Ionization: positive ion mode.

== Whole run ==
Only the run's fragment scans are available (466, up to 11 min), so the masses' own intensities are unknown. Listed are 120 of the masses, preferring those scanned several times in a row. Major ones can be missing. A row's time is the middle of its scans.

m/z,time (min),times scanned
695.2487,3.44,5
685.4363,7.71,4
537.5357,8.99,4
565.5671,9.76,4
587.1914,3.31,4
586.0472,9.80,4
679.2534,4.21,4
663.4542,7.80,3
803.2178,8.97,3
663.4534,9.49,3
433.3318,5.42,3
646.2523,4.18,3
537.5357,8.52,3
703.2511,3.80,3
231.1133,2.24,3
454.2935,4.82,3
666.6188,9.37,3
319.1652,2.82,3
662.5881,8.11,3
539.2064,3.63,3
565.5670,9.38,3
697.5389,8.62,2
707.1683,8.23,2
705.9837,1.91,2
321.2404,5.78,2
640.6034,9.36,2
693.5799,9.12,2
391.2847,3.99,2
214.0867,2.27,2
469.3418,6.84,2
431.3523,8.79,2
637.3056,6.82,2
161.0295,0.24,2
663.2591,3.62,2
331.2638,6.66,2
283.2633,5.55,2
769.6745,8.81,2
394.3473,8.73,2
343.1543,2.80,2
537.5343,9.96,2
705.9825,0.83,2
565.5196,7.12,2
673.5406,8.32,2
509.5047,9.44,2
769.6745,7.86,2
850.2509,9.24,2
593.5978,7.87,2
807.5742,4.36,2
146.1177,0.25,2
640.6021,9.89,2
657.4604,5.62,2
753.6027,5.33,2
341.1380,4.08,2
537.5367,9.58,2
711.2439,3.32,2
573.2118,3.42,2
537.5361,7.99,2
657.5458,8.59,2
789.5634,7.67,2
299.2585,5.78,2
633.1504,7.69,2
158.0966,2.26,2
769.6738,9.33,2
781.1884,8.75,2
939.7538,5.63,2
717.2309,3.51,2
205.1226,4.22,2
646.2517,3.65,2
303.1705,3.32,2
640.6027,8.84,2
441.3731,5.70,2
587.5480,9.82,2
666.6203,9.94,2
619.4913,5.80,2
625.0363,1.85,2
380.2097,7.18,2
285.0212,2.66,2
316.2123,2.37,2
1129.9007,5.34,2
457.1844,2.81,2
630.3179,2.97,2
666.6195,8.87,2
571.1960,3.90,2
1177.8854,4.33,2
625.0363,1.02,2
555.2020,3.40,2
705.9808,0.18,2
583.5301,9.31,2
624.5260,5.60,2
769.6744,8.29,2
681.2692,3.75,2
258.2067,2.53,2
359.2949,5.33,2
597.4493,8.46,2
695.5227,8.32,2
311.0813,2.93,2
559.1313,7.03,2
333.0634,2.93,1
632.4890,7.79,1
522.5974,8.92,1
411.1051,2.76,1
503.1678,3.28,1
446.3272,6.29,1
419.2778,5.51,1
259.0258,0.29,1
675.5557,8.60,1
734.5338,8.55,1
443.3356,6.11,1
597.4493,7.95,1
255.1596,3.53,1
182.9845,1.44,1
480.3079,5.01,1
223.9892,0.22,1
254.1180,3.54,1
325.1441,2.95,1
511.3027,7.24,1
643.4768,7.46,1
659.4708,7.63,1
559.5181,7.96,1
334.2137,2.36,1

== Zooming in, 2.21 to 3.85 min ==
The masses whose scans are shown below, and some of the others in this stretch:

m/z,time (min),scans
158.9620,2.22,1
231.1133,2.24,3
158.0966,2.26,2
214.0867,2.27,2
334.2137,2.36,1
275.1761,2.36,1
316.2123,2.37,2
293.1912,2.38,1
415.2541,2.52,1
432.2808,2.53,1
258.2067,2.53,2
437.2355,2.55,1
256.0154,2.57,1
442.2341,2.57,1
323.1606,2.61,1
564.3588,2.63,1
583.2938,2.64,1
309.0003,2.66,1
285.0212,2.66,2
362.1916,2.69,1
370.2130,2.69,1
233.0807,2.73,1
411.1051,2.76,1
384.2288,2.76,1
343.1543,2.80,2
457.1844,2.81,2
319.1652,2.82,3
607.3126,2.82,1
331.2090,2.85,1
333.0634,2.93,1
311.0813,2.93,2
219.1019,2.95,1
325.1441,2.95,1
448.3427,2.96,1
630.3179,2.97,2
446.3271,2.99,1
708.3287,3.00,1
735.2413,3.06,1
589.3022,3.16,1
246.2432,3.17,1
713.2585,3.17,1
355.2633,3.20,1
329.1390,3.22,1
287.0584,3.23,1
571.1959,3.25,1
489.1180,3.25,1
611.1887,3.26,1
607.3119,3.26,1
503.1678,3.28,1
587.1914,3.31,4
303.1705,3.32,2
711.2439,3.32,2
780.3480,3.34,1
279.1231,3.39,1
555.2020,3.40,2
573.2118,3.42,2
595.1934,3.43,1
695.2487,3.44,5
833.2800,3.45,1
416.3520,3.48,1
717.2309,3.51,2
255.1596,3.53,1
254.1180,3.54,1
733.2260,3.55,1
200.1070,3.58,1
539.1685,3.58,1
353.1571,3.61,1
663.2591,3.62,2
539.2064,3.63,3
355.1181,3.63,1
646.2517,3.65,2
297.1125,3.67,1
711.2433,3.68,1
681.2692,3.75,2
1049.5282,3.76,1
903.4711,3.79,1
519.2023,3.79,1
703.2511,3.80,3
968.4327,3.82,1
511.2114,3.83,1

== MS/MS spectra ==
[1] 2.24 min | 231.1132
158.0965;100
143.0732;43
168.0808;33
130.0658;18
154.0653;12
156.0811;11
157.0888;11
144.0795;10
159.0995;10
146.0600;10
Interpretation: Tetrahydroharman-3-carboxylic acid, C13H14N2O2, [M+H]+, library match (level 2). SMILES CC1NC(C(=O)O)Cc2c1[nH]c1ccccc21.
Peak formulas, by exact mass:
  130.0658 = C9H8N+ indolylmethyl (quinolinium)
  143.0732 = C10H9N+•
  146.0600 = C9H8NO+
  154.0653 = C11H8N+
  156.0811 = C11H10N+
  157.0888 = C11H11N+•
  158.0965 = C11H12N+
  168.0808 = C12H10N+

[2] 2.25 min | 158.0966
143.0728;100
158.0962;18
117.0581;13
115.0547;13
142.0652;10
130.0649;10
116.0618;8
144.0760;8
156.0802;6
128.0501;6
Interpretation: Composition C11H12N+; not identified further. Possibly formed in the source.
Peak formulas, by exact mass:
  115.0547 = C9H7+
  117.0581 = C8H7N+•
  128.0501 = C9H6N+
  130.0649 = C9H8N+
  142.0652 = C10H8N+
  143.0728 = C10H9N+•
  158.0962 = C11H12N+ (precursor)

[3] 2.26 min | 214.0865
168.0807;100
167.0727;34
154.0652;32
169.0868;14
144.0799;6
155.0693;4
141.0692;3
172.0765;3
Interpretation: Appears at about the same time as scan 1, and the two masses fit one molecule, C13H14N2O2, as [M+H]+ there and [M+H-NH3]+ here. The ion is then C13H12NO2+.
Chance of each structure for C13H11NO2 [M+H]+:
  5-(1H-indol-3-yl)penta-2,4-dienoic acid, O=C(O)C=CC=Cc1c[nH]c2ccccc12, p=0.07
  2-(3H-pyrrolo[1,2-a]indol-3-yl)acetic acid, O=C(O)CC1C=Cn2c1cc1ccccc12, p=0.05
  other, p=0.88
Peak formulas, by exact mass:
  154.0652 = C11H8N+
  167.0727 = C12H9N+•
  168.0807 = C12H10N+

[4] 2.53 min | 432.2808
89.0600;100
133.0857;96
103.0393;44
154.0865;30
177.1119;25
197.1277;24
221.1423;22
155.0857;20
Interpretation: Composition C18H42NO10+; not identified further.
Peak formulas, by exact mass:
  89.0600 = C4H9O2+
  103.0393 = C4H7O3+
  133.0857 = C6H13O3+
  154.0865 = C8H12NO2+
  155.0857 = C12H11+
  177.1119 = C8H17O4+
  221.1423 = C13H19NO2+•

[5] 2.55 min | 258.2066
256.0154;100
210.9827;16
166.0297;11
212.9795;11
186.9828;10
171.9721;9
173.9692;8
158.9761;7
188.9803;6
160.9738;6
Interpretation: Composition C14H28NO3+; not identified further. This scan alone may not settle the call. Some main peaks are unassigned, so the spectrum may be mixed.

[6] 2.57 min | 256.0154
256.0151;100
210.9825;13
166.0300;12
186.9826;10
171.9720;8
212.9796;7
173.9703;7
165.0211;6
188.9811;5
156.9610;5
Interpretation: lamotrigine, Nc1nnc(-c2cccc(Cl)c2Cl)c(N)n1; C9H7Cl2N5, [M+H]+. No standard was run.

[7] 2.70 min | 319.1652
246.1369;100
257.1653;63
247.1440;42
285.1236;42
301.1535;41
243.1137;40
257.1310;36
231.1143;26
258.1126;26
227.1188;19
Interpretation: Ion formula probably C17H23N2O4+.
Peak formulas, by exact mass:
  227.1188 = C14H15N2O+
  243.1137 = C14H15N2O2+
  246.1369 = C14H18N2O2+•
  247.1440 = C14H19N2O2+
  257.1653 = C16H21N2O+
  258.1126 = C15H16NO3+
  285.1236 = C16H17N2O3+

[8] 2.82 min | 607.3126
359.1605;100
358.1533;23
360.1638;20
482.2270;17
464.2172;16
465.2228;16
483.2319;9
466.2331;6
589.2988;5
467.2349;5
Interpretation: C33H43N4O7+; most likely C33H42N4O7 as [M+H]+. No structure assigned. Class: Tetrapyrroles and derivatives.
Peak formulas, by exact mass:
  358.1533 = C19H22N2O5+•
  359.1605 = C19H23N2O5+
  464.2172 = C26H30N3O5+
  466.2331 = C26H32N3O5+
  467.2349 = C30H31N2O3+

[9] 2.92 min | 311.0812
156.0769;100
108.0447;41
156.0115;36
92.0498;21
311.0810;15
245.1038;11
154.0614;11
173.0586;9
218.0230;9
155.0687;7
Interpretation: [M+H]+ of C12H14N4O4S, probably Sulfadimethoxine, COc1cc(NS(=O)(=O)c2ccc(N)cc2)nc(OC)n1.
Chance of each structure for C12H14N4O4S [M+H]+:
  Sulfadimethoxine, COc1cc(NS(=O)(=O)c2ccc(N)cc2)nc(OC)n1, p=0.79
  sulphamoprine, COc1cc(OC)nc(NS(=O)(=O)c2ccc(N)cc2)n1, p=0.09
  Sulfadoxine, COc1ncnc(NS(=O)(=O)c2ccc(N)cc2)c1OC, p=0.05
  other, p=0.07
Peak formulas, by exact mass:
  92.0498 = C6H6N+ (*c1ccc(N)cc1)
  108.0447 = C6H6NO+
  154.0614 = C6H8N3O2+ (*Nc1cc(OC)nc(OC)n1)
  156.0115 = C6H6NO2S+ (*S(=O)(=O)c1ccc(N)cc1)
  156.0769 = C6H10N3O2+ (*Nc1cc(OC)nc(OC)n1)
  218.0230 = C6H8N3O4S+ (*S(=O)(=O)Nc1cc(OC)nc(OC)n1)
  245.1038 = C12H13N4O2+
  311.0810 = C12H15N4O4S+ (precursor)

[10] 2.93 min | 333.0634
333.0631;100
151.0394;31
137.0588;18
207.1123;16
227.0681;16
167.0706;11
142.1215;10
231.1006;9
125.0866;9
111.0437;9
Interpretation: Elutes with scan 9, and together they fit one molecule, C12H14N4O4S, as [M+H]+ there and [M+Na]+ here. Without that clue: [M+Na]+ of C12H14N4O4S; best candidate, uncertain: Sulfadoxine, COc1ncnc(NS(=O)(=O)c2ccc(N)cc2)c1OC. This scan alone may not settle the call.
Chance of each structure for C12H14N4O4S [M+Na]+:
  Sulfadoxine, COc1ncnc(NS(=O)(=O)c2ccc(N)cc2)c1OC, p=0.54
  Sulfadimethoxine, COc1cc(NS(=O)(=O)c2ccc(N)cc2)nc(OC)n1, p=0.04
  other, p=0.42
Peak formulas, by exact mass:
  111.0437 = C6H7O2+
  137.0588 = C6H7N3O+•
  151.0394 = C8H7O3+
  167.0706 = C9H11O3+
  231.1006 = C12H13N3O2+•
  333.0631 = C12H14N4NaO4S+ (precursor)

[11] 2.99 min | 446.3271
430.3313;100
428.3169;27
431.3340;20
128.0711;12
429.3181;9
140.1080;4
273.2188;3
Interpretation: Composition C27H44NO4+; not identified further.

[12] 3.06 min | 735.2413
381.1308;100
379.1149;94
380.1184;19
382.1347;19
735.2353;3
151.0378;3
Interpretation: Ion formula probably C40H40NaO12+.
Peak formulas, by exact mass:
  379.1149 = C20H20NaO6+
  381.1308 = C20H22NaO6+
  735.2353 = C40H40NaO12+ (precursor)

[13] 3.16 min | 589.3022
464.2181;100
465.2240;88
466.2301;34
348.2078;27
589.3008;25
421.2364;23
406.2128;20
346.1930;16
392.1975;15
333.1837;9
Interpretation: C33H41N4O6+; most likely C33H40N4O6 as [M+H]+. No structure assigned.
Chance of each structure for C33H40N4O6 [M+H]+:
  CC=C1C(=CC2=NC(=Cc3[nH]c(CC4NC(=O)C(CC)=C4C)c(C)c3CCC(=O)O)C(CCC(=O)O)=C2C)NC(=O)C1C (in silico), p=0.13
  other, p=0.87
Peak formulas, by exact mass:
  346.1930 = C22H24N3O+
  348.2078 = C22H26N3O+
  392.1975 = C23H26N3O3+
  406.2128 = C24H28N3O3+
  421.2364 = C25H31N3O3+•
  464.2181 = C26H30N3O5+
  589.3008 = C33H41N4O6+ (precursor)

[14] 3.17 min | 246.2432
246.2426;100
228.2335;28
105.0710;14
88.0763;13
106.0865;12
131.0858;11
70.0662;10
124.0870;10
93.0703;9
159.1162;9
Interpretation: Composition C14H32NO2+; not identified further.

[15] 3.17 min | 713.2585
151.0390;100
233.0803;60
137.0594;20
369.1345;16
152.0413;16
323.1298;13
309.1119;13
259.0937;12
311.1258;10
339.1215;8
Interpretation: Ion formula probably C40H41O12+.
Peak formulas, by exact mass:
  137.0594 = C8H9O2+
  151.0390 = C8H7O3+
  233.0803 = C13H13O4+
  309.1119 = C19H17O4+
  369.1345 = C21H21O6+

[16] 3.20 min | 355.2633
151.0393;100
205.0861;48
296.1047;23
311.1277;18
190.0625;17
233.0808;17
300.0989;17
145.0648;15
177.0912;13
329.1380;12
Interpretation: Composition C24H35O2+; not identified further. This scan alone may not settle the call. Some main peaks are unassigned, so the spectrum may be mixed.

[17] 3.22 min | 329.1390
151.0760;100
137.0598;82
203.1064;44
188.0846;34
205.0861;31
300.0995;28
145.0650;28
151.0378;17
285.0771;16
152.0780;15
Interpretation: Level 3: related to the [M+H-H2O]+ ion of 1-(4-hydroxy-3-methoxyphenyl)-6-methoxy-2,3-dimethyl-3,4-dihydro-1H-naphthalene-2,7-diol, COc1cc(C2c3cc(O)c(OC)cc3CC(C)C2(C)O)ccc1O, with +O -CH2 (+1.9793 Da). Ion formula C19H21O5+. The link is tentative.
Peak formulas, by exact mass:
  137.0598 = C8H9O2+
  145.0650 = C10H9O+
  151.0760 = C9H11O2+
  203.1064 = C13H15O2+
  205.0861 = C12H13O3+
  285.0771 = C16H13O5+

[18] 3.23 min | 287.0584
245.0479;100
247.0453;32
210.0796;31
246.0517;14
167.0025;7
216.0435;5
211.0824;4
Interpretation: Composition C15H12ClN2O2+; not identified further. Class: Benzodiazepines.
Peak formulas, by exact mass:
  210.0796 = C13H10N2O+•
  245.0479 = C13H10ClN2O+

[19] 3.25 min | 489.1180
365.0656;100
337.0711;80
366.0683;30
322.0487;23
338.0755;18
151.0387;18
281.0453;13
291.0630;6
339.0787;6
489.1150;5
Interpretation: C27H21O9+; most likely C27H20O9 as [M+H]+. No structure assigned.
Peak formulas, by exact mass:
  151.0387 = C8H7O3+
  281.0453 = C16H9O5+
  322.0487 = C18H10O6+•
  337.0711 = C19H13O6+
  365.0656 = C20H13O7+
  489.1150 = C27H21O9+ (precursor)

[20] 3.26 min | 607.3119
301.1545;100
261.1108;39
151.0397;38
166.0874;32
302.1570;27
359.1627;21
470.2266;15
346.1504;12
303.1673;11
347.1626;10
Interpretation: C33H43N4O7+; most likely C33H42N4O7 as [M+H]+. No structure assigned. This scan alone may not settle the call.
Peak formulas, by exact mass:
  151.0397 = C8H7O3+
  166.0874 = C9H12NO2+
  261.1108 = C13H15N3O3+•
  301.1545 = C17H21N2O3+
  303.1673 = C12H23N4O5+
  347.1626 = C21H21N3O2+•
  359.1627 = C22H21N3O2+•

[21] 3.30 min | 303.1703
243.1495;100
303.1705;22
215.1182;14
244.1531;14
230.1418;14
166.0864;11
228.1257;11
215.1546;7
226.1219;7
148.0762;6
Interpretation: [M+H]+ of C17H22N2O3; a weak lead is CCC1=C(C)C(=O)NC1=Cc1[nH]c(C)c(CCC(=O)O)c1C or something close to it. Class: Tetrapyrroles and derivatives.
Chance of each structure for C17H22N2O3 [M+H]+:
  CCC1=C(C)C(=O)NC1=Cc1[nH]c(C)c(CCC(=O)O)c1C, p=0.20
  CCC1=C(CC)C(=Cc2[nH]cc(CCC(=O)O)c2C)NC1=O, p=0.04
  CCC1=C(C)C(=O)NC1=Cc1cc(C)c(CCCC(=O)O)[nH]1, p=0.03
  other, p=0.73
Peak formulas, by exact mass:
  148.0762 = C9H10NO+
  166.0864 = C9H12NO2+
  215.1182 = C13H15N2O+
  215.1546 = C14H19N2+
  228.1257 = C14H16N2O+•
  230.1418 = C14H18N2O+•
  243.1495 = C15H19N2O+
  303.1705 = C17H23N2O3+ (precursor)

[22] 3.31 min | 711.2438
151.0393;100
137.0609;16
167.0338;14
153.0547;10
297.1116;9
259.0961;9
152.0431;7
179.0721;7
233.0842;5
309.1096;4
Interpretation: Ion formula probably C40H39O12+.
Peak formulas, by exact mass:
  137.0609 = C8H9O2+
  151.0393 = C8H7O3+
  153.0547 = C8H9O3+
  167.0338 = C8H7O4+
  259.0961 = C15H15O4+
  297.1116 = C18H17O4+

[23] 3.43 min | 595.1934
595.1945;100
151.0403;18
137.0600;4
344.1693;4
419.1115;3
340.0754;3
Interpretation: Ion formula probably C33H32NaO9+. This ion alone may not settle the call.

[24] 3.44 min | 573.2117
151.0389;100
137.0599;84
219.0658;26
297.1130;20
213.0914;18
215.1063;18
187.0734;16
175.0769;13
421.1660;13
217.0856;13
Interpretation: Ion formula probably C33H33O9+.
Peak formulas, by exact mass:
  137.0599 = C8H9O2+
  151.0389 = C8H7O3+
  213.0914 = C14H13O2+
  215.1063 = C14H15O2+
  217.0856 = C13H13O3+
  219.0658 = C12H11O4+
  297.1130 = C18H17O4+
  421.1660 = C25H25O6+

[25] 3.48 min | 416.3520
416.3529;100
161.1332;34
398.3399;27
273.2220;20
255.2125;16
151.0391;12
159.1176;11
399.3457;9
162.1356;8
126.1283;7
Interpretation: Composition C27H46NO2+; not identified further. This scan alone may not settle the call.

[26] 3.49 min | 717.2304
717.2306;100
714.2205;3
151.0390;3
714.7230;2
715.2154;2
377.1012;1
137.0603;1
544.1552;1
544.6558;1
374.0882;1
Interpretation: Composition C40H38NaO11+; not identified further. This ion alone may not settle the call.

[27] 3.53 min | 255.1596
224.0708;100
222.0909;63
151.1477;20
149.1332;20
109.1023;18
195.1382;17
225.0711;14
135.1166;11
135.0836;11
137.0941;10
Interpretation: Composition C14H23O4+; not identified further. This scan alone may not settle the call. Some main peaks are unassigned, so the spectrum may be mixed.

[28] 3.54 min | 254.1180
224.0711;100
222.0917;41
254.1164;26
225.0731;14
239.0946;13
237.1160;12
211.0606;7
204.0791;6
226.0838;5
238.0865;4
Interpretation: C16H16NO2+; most likely C16H15NO2 as [M+H]+. No structure assigned.
Chance of each structure for C16H15NO2 [M+H]+:
  5,10-dimethoxy-4-methylbenzo[g]quinoline, COc1c2ccccc2c(OC)c2c(C)ccnc12, p=0.08
  7-methoxy-9,9-dimethylacridin-2-one, COc1ccc2c(c1)C(C)(C)C1=CC(=O)C=CC1=N2, p=0.04
  other, p=0.88
Peak formulas, by exact mass:
  222.0917 = C15H12NO+
  224.0711 = C14H10NO2+
  237.1160 = C16H15NO+•
  238.0865 = C15H12NO2+
  239.0946 = C15H13NO2+•
  254.1164 = C16H16NO2+ (precursor)

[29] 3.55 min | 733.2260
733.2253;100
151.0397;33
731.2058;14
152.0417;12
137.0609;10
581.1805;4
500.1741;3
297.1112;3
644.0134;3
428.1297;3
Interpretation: Ion formula probably C40H38NaO12+. This ion alone may not settle the call.
Peak formulas, by exact mass:
  137.0609 = C8H9O2+
  151.0397 = C8H7O3+
  297.1112 = C16H18NaO4+
  733.2253 = C40H38NaO12+ (precursor)

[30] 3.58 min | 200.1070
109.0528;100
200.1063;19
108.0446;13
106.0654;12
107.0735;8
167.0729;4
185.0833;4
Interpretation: [M+H]+ of C13H13NO; a weak lead is 3-(4-methylanilino)phenol, Cc1ccc(Nc2cccc(O)c2)cc1 or something close to it.
Peak formulas, by exact mass:
  106.0654 = C7H8N+
  108.0446 = C6H6NO+
  109.0528 = C6H7NO+•
  200.1063 = C13H14NO+ (precursor)

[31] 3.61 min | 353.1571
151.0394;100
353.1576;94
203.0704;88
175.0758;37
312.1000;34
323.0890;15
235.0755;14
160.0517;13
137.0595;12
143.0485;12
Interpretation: Reads as calcium adduct ion (CaC16H29N2O2S+).

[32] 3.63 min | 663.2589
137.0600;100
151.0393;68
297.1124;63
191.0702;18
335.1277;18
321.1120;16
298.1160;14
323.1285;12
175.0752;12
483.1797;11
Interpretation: Ion formula probably C40H39O9+.
Peak formulas, by exact mass:
  137.0600 = C8H9O2+
  151.0393 = C8H7O3+
  175.0752 = C11H11O2+
  191.0702 = C11H11O3+
  297.1124 = C18H17O4+
  321.1120 = C20H17O4+
  323.1285 = C20H19O4+
  335.1277 = C21H19O4+
  483.1797 = C30H27O6+

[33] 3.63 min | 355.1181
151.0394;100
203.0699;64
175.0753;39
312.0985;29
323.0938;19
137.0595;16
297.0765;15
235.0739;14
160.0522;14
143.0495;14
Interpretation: C20H19O6+; most likely C20H18O6 as [M+H]+. No structure assigned.
Chance of each structure for C20H18O6 [M+H]+:
  Preussidone, COc1cc(C2=CC(=O)C(C)(c3ccc(O)c(OC)c3)C2=O)ccc1O, p=0.18
  COc1cc(C2Oc3c(OC)cc(C=CC=O)cc3C2C=O)ccc1O, p=0.08
  COc1cc(C=C(C=O)C(C=O)=Cc2ccc(O)c(OC)c2)ccc1O, p=0.05
  COc1cc(-c2oc(-c3ccc(O)c(OC)c3)c(C=O)c2C)ccc1O (in silico), p=0.03
  other, p=0.66
Peak formulas, by exact mass:
  137.0595 = C8H9O2+
  143.0495 = C10H7O+
  151.0394 = C8H7O3+
  160.0522 = C10H8O2+•
  175.0753 = C11H11O2+
  203.0699 = C12H11O3+
  297.0765 = C17H13O5+

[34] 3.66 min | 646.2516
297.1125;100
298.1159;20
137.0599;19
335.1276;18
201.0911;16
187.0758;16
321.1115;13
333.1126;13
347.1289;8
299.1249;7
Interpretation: No confident match or formula.

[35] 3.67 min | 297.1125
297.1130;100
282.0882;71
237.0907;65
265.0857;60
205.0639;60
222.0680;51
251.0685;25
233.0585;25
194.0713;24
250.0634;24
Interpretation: C18H17O4+; most likely C18H16O4 as [M+H]+. No structure assigned. This scan alone may not settle the call.
Chance of each structure for C18H16O4 [M+H]+:
  5-(4-hydroxy-3-methoxyphenyl)-3-methoxynaphthalen-2-ol, COc1cc(-c2cccc3cc(O)c(OC)cc23)ccc1O, p=0.35
  8-(4-hydroxy-3-methoxyphenyl)-3-methoxynaphthalen-2-ol, COc1cc(-c2cccc3cc(OC)c(O)cc23)ccc1O, p=0.08
  COc1ccc(C=Cc2cc(OC)c3occc3c2)cc1O, p=0.06
  Dehydroxymethylailanthoidol, C=Cc1cc(OC)c2oc(-c3ccc(O)c(OC)c3)cc2c1, p=0.04
  other, p=0.47
Peak formulas, by exact mass:
  222.0680 = C15H10O2+•
  237.0907 = C16H13O2+
  250.0634 = C16H10O3+•
  265.0857 = C17H13O3+
  282.0882 = C17H14O4+•
  297.1130 = C18H17O4+ (precursor)

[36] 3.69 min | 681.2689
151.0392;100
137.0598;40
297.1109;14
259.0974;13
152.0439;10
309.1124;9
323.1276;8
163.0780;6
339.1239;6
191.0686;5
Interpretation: [M+H]+ of C40H40O10; best candidate, uncertain: Ramonanin B, (rel)-, C=C1C(c2ccc(O)c(OC)c2)OC(c2ccc(O)c(OC)c2)C12CCC1=C(C2)C(c2ccc(O)c(OC)c2)OC1c1ccc(O)c(OC)c1.
Chance of each structure for C40H40O10 [M+H]+:
  Ramonanin B, (rel)-, C=C1C(c2ccc(O)c(OC)c2)OC(c2ccc(O)c(OC)c2)C12CCC1=C(C2)C(c2ccc(O)c(OC)c2)OC1c1ccc(O)c(OC)c1, p=0.66
  other, p=0.34
Peak formulas, by exact mass:
  137.0598 = C8H9O2+
  151.0392 = C8H7O3+
  259.0974 = C15H15O4+
  309.1124 = C19H17O4+
  323.1276 = C20H19O4+
  339.1239 = C20H19O5+

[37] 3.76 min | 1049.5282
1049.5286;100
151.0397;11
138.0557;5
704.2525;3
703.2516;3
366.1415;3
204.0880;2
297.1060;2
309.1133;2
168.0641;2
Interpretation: C52H82NaO20+; most likely C52H82O20 as [M+Na]+. No structure assigned. This ion alone may not settle the call.
Peak formulas, by exact mass:
  151.0397 = C8H7O3+
  309.1133 = C19H17O4+
  366.1415 = C29H18+•
  1049.5286 = C52H82NaO20+ (precursor)

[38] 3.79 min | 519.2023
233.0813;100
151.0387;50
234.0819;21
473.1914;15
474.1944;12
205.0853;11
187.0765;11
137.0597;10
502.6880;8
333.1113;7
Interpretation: Ion formula probably C30H31O8+.
Peak formulas, by exact mass:
  137.0597 = C8H9O2+
  151.0387 = C8H7O3+
  187.0765 = C12H11O2+
  233.0813 = C13H13O4+

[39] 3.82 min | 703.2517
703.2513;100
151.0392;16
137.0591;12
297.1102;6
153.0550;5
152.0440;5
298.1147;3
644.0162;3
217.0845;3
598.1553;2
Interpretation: Comes out with scan 36, and the two masses fit one molecule, C40H40O10, as [M+H]+ there and [M+Na]+ here. So this ion is probably C40H40NaO10+.
Chance of each structure for C40H40O10 [M+Na]+:
  Ramonanin B, (rel)-, C=C1C(c2ccc(O)c(OC)c2)OC(c2ccc(O)c(OC)c2)C12CCC1=C(C2)C(c2ccc(O)c(OC)c2)OC1c1ccc(O)c(OC)c1, p=0.21
  other, p=0.79
Peak formulas, by exact mass:
  137.0591 = C8H9O2+
  151.0392 = C8H7O3+
  153.0550 = C8H9O3+
  217.0845 = C11H14NaO3+
  297.1102 = C16H18NaO4+
  703.2513 = C40H40NaO10+ (precursor)

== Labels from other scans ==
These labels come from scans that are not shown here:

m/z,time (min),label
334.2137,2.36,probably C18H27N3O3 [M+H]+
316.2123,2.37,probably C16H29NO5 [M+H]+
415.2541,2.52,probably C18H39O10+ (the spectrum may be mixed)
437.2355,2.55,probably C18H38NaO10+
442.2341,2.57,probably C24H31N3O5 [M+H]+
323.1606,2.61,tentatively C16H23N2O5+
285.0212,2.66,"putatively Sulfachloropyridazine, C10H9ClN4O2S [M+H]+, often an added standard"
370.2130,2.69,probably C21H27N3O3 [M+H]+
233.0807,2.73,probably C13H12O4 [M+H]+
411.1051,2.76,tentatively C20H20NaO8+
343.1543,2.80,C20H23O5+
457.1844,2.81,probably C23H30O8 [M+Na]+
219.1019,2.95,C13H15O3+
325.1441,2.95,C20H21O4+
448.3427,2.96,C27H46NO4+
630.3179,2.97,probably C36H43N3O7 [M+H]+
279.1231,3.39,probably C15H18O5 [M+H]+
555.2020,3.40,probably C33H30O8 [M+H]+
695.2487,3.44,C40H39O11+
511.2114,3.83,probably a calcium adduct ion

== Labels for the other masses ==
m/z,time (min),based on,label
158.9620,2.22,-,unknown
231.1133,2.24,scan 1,"putatively Tetrahydroharman-3-carboxylic acid, C13H14N2O2 [M+H]+"
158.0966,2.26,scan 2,C11H12N+
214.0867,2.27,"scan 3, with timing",probably [M+H-NH3]+ of the molecule that gives 231.1133 (putatively Tetrahydroharman-3-carboxylic acid)
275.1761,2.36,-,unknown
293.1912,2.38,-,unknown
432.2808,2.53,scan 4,C18H42NO10+
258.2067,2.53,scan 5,probably C14H28NO3+ (the spectrum may be mixed)
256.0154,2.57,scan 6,"likely lamotrigine, C9H7Cl2N5 [M+H]+"
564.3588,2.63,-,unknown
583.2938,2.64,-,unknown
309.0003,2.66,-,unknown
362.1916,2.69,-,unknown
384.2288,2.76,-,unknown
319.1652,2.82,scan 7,tentatively C17H23N2O4+
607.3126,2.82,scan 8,probably C33H42N4O7 [M+H]+
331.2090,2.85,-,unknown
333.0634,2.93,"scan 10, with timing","tentatively Sulfadoxine, C12H14N4O4S [M+Na]+, often an added standard, though it may just be [M+Na]+ of the molecule that gives 311.0813 (likely Sulfadimethoxine), often an added standard"
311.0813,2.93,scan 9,"likely Sulfadimethoxine, C12H14N4O4S [M+H]+, often an added standard"
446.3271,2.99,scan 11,probably C27H44NO4+
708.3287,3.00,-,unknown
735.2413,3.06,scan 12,tentatively C40H40NaO12+
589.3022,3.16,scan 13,probably C33H40N4O6 [M+H]+
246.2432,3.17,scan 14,probably C14H32NO2+
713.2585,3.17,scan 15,tentatively C40H41O12+
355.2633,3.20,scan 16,probably C24H35O2+ (the spectrum may be mixed)
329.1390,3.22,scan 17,C19H21O5+
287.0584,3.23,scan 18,C15H12ClN2O2+
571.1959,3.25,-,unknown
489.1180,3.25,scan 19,probably C27H20O9 [M+H]+
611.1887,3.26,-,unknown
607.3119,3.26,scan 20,probably C33H42N4O7 [M+H]+
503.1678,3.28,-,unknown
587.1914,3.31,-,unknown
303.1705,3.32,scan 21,"tentatively CCC1=C(C)C(=O)NC1=Cc1[nH]c(C)c(CCC(=O)O)c1C or an isomer, C17H22N2O3 [M+H]+"
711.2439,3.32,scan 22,tentatively C40H39O12+
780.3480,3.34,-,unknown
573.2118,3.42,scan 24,tentatively C33H33O9+
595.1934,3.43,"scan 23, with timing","tentatively C33H32NaO9+, though it may just be [2M+K]+ of the molecule that gives 279.1231 (C15H18O5)"
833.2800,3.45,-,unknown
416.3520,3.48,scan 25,probably C27H46NO2+
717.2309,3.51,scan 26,probably C40H38NaO11+
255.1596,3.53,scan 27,probably C14H23O4+ (the spectrum may be mixed)
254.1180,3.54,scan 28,probably C16H15NO2 [M+H]+
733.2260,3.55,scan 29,tentatively C40H38NaO12+
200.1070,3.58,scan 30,"tentatively 3-(4-methylanilino)phenol or an isomer, C13H13NO [M+H]+"
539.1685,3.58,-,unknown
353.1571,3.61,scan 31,probably a calcium adduct ion
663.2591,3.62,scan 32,tentatively C40H39O9+
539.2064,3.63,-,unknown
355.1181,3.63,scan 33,probably C20H18O6 [M+H]+
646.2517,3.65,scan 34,unknown
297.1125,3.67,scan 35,probably C18H16O4 [M+H]+
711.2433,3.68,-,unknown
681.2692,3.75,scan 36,"tentatively Ramonanin B, (rel)-, C40H40O10 [M+H]+"
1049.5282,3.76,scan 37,probably C52H82O20 [M+Na]+
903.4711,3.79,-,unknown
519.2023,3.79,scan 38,tentatively C30H31O8+
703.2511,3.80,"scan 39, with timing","probably [M+Na]+ of the molecule that gives 681.2692 (tentatively Ramonanin B, (rel)-)"
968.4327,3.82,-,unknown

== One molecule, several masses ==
- At 2.24 min, 2 masses probably come from one molecule, putatively Tetrahydroharman-3-carboxylic acid (C13H14N2O2): 231.1133 [M+H]+ and 214.0867 [M+H-NH3]+.
- At 3.75 min, 2 masses probably come from one molecule, tentatively Ramonanin B, (rel)- (C40H40O10): 681.2692 [M+H]+ and 703.2511 [M+Na]+.